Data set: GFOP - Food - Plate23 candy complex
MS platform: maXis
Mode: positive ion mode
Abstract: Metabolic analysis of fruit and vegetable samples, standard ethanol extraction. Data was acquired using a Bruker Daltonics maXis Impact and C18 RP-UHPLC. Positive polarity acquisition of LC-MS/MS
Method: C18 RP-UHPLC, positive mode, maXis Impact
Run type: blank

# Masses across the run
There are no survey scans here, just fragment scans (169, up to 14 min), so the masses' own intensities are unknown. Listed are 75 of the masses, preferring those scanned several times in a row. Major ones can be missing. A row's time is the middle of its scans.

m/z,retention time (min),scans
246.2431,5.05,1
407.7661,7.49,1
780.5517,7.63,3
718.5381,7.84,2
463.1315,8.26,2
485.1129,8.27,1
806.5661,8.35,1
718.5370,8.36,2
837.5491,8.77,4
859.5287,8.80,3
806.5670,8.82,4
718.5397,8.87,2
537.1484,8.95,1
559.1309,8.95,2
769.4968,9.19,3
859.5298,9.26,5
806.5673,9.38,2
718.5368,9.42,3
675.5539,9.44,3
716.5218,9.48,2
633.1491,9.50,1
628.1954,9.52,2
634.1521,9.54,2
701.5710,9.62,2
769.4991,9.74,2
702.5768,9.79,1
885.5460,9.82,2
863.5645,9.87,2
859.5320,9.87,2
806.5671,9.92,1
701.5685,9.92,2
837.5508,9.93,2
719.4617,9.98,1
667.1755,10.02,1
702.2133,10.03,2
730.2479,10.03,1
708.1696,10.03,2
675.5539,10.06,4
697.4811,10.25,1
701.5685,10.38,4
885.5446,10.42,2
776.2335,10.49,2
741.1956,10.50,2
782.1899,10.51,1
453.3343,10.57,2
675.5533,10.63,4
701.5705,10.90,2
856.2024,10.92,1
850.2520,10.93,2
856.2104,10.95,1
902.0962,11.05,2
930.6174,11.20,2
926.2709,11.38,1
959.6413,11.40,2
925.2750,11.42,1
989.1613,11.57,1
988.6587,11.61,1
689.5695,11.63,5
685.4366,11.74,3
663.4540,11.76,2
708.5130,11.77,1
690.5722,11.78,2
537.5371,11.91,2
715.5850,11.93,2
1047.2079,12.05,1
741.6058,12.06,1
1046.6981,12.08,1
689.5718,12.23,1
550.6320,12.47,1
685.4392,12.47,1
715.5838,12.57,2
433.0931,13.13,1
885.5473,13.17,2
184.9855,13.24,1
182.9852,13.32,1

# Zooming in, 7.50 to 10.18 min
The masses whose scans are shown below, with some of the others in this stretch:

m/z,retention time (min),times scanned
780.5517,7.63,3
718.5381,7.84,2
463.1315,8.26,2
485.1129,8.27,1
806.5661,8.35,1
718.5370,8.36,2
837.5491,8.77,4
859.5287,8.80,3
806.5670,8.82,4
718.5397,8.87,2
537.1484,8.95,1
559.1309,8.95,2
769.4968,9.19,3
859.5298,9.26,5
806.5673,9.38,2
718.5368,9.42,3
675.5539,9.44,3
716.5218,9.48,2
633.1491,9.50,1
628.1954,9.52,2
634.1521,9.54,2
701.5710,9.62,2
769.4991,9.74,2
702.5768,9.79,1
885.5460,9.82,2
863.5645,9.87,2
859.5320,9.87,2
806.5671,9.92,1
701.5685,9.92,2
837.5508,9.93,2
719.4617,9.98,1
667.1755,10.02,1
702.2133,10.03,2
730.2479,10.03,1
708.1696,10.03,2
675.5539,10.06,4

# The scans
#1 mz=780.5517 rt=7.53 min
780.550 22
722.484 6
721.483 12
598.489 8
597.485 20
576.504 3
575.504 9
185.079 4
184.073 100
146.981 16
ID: Best ion formula, uncertain: C42H80NNaO8P+. Estimated probability 0.62.
Peaks:
146.981 C2H5NaO4P+
780.550 C42H80NNaO8P+ (precursor)

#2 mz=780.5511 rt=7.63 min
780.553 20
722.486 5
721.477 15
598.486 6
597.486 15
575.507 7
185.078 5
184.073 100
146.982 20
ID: Best ion formula, uncertain: C42H80NNaO8P+. Estimated probability 0.62. Likely class: Glycerophospholipids.
Peaks:
146.982 C2H5NaO4P+
721.477 C39H71NaO8P+ (loss of C3H9N)
780.553 C42H80NNaO8P+ (precursor)

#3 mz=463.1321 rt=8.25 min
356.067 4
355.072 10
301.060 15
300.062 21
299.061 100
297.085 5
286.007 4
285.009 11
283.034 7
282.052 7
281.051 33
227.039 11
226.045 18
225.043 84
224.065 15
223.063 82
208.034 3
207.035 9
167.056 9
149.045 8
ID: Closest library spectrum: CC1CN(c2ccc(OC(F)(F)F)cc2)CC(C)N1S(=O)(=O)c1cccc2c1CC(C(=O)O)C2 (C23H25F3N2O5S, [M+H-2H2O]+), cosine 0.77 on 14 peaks; too weak to name it.

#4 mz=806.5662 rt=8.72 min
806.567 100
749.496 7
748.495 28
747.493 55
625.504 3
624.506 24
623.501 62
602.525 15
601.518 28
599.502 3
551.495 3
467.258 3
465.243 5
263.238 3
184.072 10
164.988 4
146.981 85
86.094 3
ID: Best ion formula, uncertain: C44H82NNaO8P+. Estimated probability 0.74.
Peaks:
146.981 C2H5NaO4P+
601.518 C39H69O4+
747.493 C41H73NaO8P+ (loss of C3H9N)
748.495 C41H74NaO8P+•
806.567 C44H82NNaO8P+ (precursor)

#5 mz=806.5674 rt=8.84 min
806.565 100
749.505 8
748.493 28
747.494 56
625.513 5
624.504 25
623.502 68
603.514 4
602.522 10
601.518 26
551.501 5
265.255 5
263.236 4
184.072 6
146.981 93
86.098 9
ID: Best ion formula, uncertain: C44H82NNaO8P+. Estimated probability 0.74.
Peaks:
146.981 C2H5NaO4P+
263.236 C18H31O+
747.494 C41H73NaO8P+ (loss of C3H9N)
749.505 C41H75NaO8P+ (loss of C3H7N)
806.565 C44H82NNaO8P+ (precursor)

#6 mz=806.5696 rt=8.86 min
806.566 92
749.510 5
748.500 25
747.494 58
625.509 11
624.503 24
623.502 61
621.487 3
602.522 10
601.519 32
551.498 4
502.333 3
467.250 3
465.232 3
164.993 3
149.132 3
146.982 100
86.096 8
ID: Best ion formula, uncertain: C44H82NNaO8P+. Estimated probability 0.74.
Peaks:
86.096 C5H12N+
146.982 C2H5NaO4P+
747.494 C41H73NaO8P+ (loss of C3H9N)
806.566 C44H82NNaO8P+ (precursor)

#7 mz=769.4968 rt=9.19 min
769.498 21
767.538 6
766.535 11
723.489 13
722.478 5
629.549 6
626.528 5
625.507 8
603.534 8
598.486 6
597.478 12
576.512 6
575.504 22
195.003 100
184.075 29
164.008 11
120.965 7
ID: C40H75NaO10P+; most likely C40H75O10P as [M+Na]+. No structure assigned. Estimated probability 0.84. Likely class: Glycerophospholipids.
Peaks:
164.008 C6H5NaO4+•
575.504 C37H67O4+
603.534 C39H71O4+
629.549 C39H74NaO4+
723.489 C39H73NaO8P+ (loss of CH2O2)
769.498 C40H75NaO10P+ (precursor)

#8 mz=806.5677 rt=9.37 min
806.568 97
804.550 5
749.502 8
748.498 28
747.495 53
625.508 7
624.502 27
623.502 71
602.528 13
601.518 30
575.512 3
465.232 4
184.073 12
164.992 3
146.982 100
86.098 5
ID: Best ion formula, uncertain: C44H82NNaO8P+. Estimated probability 0.74.
Peaks:
146.982 C2H5NaO4P+
747.495 C41H73NaO8P+ (loss of C3H9N)
748.498 C41H74NaO8P+•
806.568 C44H82NNaO8P+ (precursor)

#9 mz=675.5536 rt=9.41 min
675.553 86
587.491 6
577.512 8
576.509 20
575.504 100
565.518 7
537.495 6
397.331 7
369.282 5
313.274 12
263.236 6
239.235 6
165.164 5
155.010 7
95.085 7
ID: Best ion formula, uncertain: C40H76NaO6+. Estimated probability 0.64.
Peaks:
95.085 C7H11+
165.164 C12H21+
239.235 C16H31O+
263.236 C18H31O+
313.274 C19H37O3+
397.331 C24H45O4+
575.504 C37H67O4+
675.553 C40H76NaO6+ (precursor)

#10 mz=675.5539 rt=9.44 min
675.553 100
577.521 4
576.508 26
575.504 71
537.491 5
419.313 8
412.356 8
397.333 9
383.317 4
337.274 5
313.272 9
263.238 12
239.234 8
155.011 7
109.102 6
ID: Best ion formula, uncertain: C40H76NaO6+. Estimated probability 0.64.
Peaks:
313.272 C19H37O3+
337.274 C21H37O3+
383.317 C23H43O4+
419.313 C24H44NaO4+
575.504 C37H67O4+
675.553 C40H76NaO6+ (precursor)

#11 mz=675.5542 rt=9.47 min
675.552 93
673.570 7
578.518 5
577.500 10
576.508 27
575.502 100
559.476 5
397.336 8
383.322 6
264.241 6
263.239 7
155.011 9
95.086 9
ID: Best ion formula, uncertain: C40H76NaO6+. Estimated probability 0.64.
Peaks:
95.086 C7H11+
675.552 C40H76NaO6+ (precursor)

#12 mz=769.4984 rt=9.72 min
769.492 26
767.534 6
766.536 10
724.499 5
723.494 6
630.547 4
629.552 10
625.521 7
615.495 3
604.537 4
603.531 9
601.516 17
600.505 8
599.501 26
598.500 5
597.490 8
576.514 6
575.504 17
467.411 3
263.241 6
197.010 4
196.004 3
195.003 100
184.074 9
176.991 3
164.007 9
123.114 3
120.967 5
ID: Best ion formula, uncertain: C40H75NaO10P+. This scan alone may not settle the call. Estimated probability 0.73.
Peaks:
195.003 C3H9NaO6P+
575.504 C37H67O4+
723.494 C39H73NaO8P+ (loss of CH2O2)
769.492 C40H75NaO10P+ (precursor)

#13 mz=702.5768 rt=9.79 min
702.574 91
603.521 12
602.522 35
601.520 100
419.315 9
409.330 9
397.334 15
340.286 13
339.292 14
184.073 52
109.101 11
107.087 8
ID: Candidate ion formulas, none certain: C42H76N3O5+, score 0.14.

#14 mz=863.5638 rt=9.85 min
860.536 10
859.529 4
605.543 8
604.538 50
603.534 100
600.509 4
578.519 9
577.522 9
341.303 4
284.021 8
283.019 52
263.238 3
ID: C45H84O13P+; most likely C45H83O13P as [M+H]+. No structure assigned. Estimated probability 0.80.
Peaks:
283.019 C8H12O9P+
341.303 C21H41O3+
603.534 C39H71O4+
604.538 C39H72O4+•

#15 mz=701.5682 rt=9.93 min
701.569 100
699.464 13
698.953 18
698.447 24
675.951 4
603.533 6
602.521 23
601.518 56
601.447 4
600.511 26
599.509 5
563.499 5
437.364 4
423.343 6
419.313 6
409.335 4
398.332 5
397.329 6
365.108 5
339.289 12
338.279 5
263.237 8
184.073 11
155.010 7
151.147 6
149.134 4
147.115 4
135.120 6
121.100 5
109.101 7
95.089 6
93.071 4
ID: Not annotated.

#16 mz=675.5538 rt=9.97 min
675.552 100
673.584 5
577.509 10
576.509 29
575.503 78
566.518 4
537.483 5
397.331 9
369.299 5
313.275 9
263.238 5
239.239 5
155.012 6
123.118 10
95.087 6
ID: Best ion formula, uncertain: C40H76NaO6+. Estimated probability 0.64.
Peaks:
369.299 C22H41O4+
397.331 C24H45O4+
575.503 C37H67O4+
675.552 C40H76NaO6+ (precursor)

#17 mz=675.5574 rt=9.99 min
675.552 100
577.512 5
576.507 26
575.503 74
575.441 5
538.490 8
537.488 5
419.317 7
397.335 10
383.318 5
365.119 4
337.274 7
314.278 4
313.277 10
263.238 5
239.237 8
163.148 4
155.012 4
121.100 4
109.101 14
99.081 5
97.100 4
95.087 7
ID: Best ion formula, uncertain: C40H76NaO6+. Estimated probability 0.64.
Peaks:
97.100 C7H13+
99.081 C6H11O+
109.101 C8H13+
121.100 C9H13+
163.148 C12H19+
239.237 C16H31O+
337.274 C21H37O3+
537.488 C34H65O4+
575.503 C37H67O4+
675.552 C40H76NaO6+ (precursor)

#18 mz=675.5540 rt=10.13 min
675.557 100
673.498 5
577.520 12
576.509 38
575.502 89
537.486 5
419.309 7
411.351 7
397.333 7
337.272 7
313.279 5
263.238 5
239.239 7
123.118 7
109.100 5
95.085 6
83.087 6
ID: Unassigned.

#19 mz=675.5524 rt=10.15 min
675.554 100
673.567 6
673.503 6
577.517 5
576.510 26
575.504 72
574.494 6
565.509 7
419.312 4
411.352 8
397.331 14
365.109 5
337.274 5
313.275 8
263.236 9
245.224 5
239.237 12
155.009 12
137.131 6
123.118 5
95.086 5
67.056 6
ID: Best ion formula, uncertain: C40H76NaO6+. Estimated probability 0.64.
Peaks:
137.131 C10H17+
239.237 C16H31O+
263.236 C18H31O+
337.274 C21H37O3+
397.331 C24H45O4+
419.312 C24H44NaO4+
575.504 C37H67O4+
675.554 C40H76NaO6+ (precursor)

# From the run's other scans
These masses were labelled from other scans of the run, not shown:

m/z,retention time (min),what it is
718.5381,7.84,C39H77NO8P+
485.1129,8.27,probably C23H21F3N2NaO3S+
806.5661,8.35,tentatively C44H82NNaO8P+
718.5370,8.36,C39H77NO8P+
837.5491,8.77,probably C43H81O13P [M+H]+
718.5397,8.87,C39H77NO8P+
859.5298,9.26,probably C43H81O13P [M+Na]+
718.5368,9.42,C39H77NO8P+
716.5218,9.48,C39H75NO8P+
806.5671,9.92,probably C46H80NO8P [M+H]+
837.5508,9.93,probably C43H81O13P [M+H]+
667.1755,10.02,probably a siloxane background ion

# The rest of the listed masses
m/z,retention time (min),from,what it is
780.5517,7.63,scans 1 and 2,tentatively C42H80NNaO8P+
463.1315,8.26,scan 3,unknown
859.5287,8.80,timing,probably [M+Na]+ of the molecule that gives 837.5491 (C43H81O13P)
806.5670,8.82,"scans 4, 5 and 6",tentatively C44H82NNaO8P+
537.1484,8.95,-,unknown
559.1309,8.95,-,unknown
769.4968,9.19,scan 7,probably C40H75O10P [M+Na]+
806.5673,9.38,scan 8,tentatively C44H82NNaO8P+
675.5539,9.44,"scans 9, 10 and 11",tentatively C40H76NaO6+
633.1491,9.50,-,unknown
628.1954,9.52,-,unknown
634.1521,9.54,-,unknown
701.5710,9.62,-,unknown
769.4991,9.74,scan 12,tentatively C40H75NaO10P+
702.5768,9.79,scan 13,unknown
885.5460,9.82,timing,probably [M+Na]+ of the molecule that gives 863.5645 (C45H83O13P)
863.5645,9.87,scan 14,probably C45H83O13P [M+H]+
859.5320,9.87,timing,probably [M+Na]+ of the molecule that gives 837.5508 (C43H81O13P)
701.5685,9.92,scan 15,unknown
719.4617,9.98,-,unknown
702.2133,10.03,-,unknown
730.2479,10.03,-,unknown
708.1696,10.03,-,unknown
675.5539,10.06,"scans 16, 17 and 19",tentatively C40H76NaO6+

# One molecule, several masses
- At 8.77 min, 2 masses probably come from one molecule, C43H81O13P: 837.5491 [M+H]+ and 859.5287 [M+Na]+.
- At 9.87 min, 2 masses probably come from one molecule, C45H83O13P: 863.5645 [M+H]+ and 885.5460 [M+Na]+.
- At 9.93 min, 2 masses probably come from one molecule, C43H81O13P: 837.5508 [M+H]+ and 859.5320 [M+Na]+.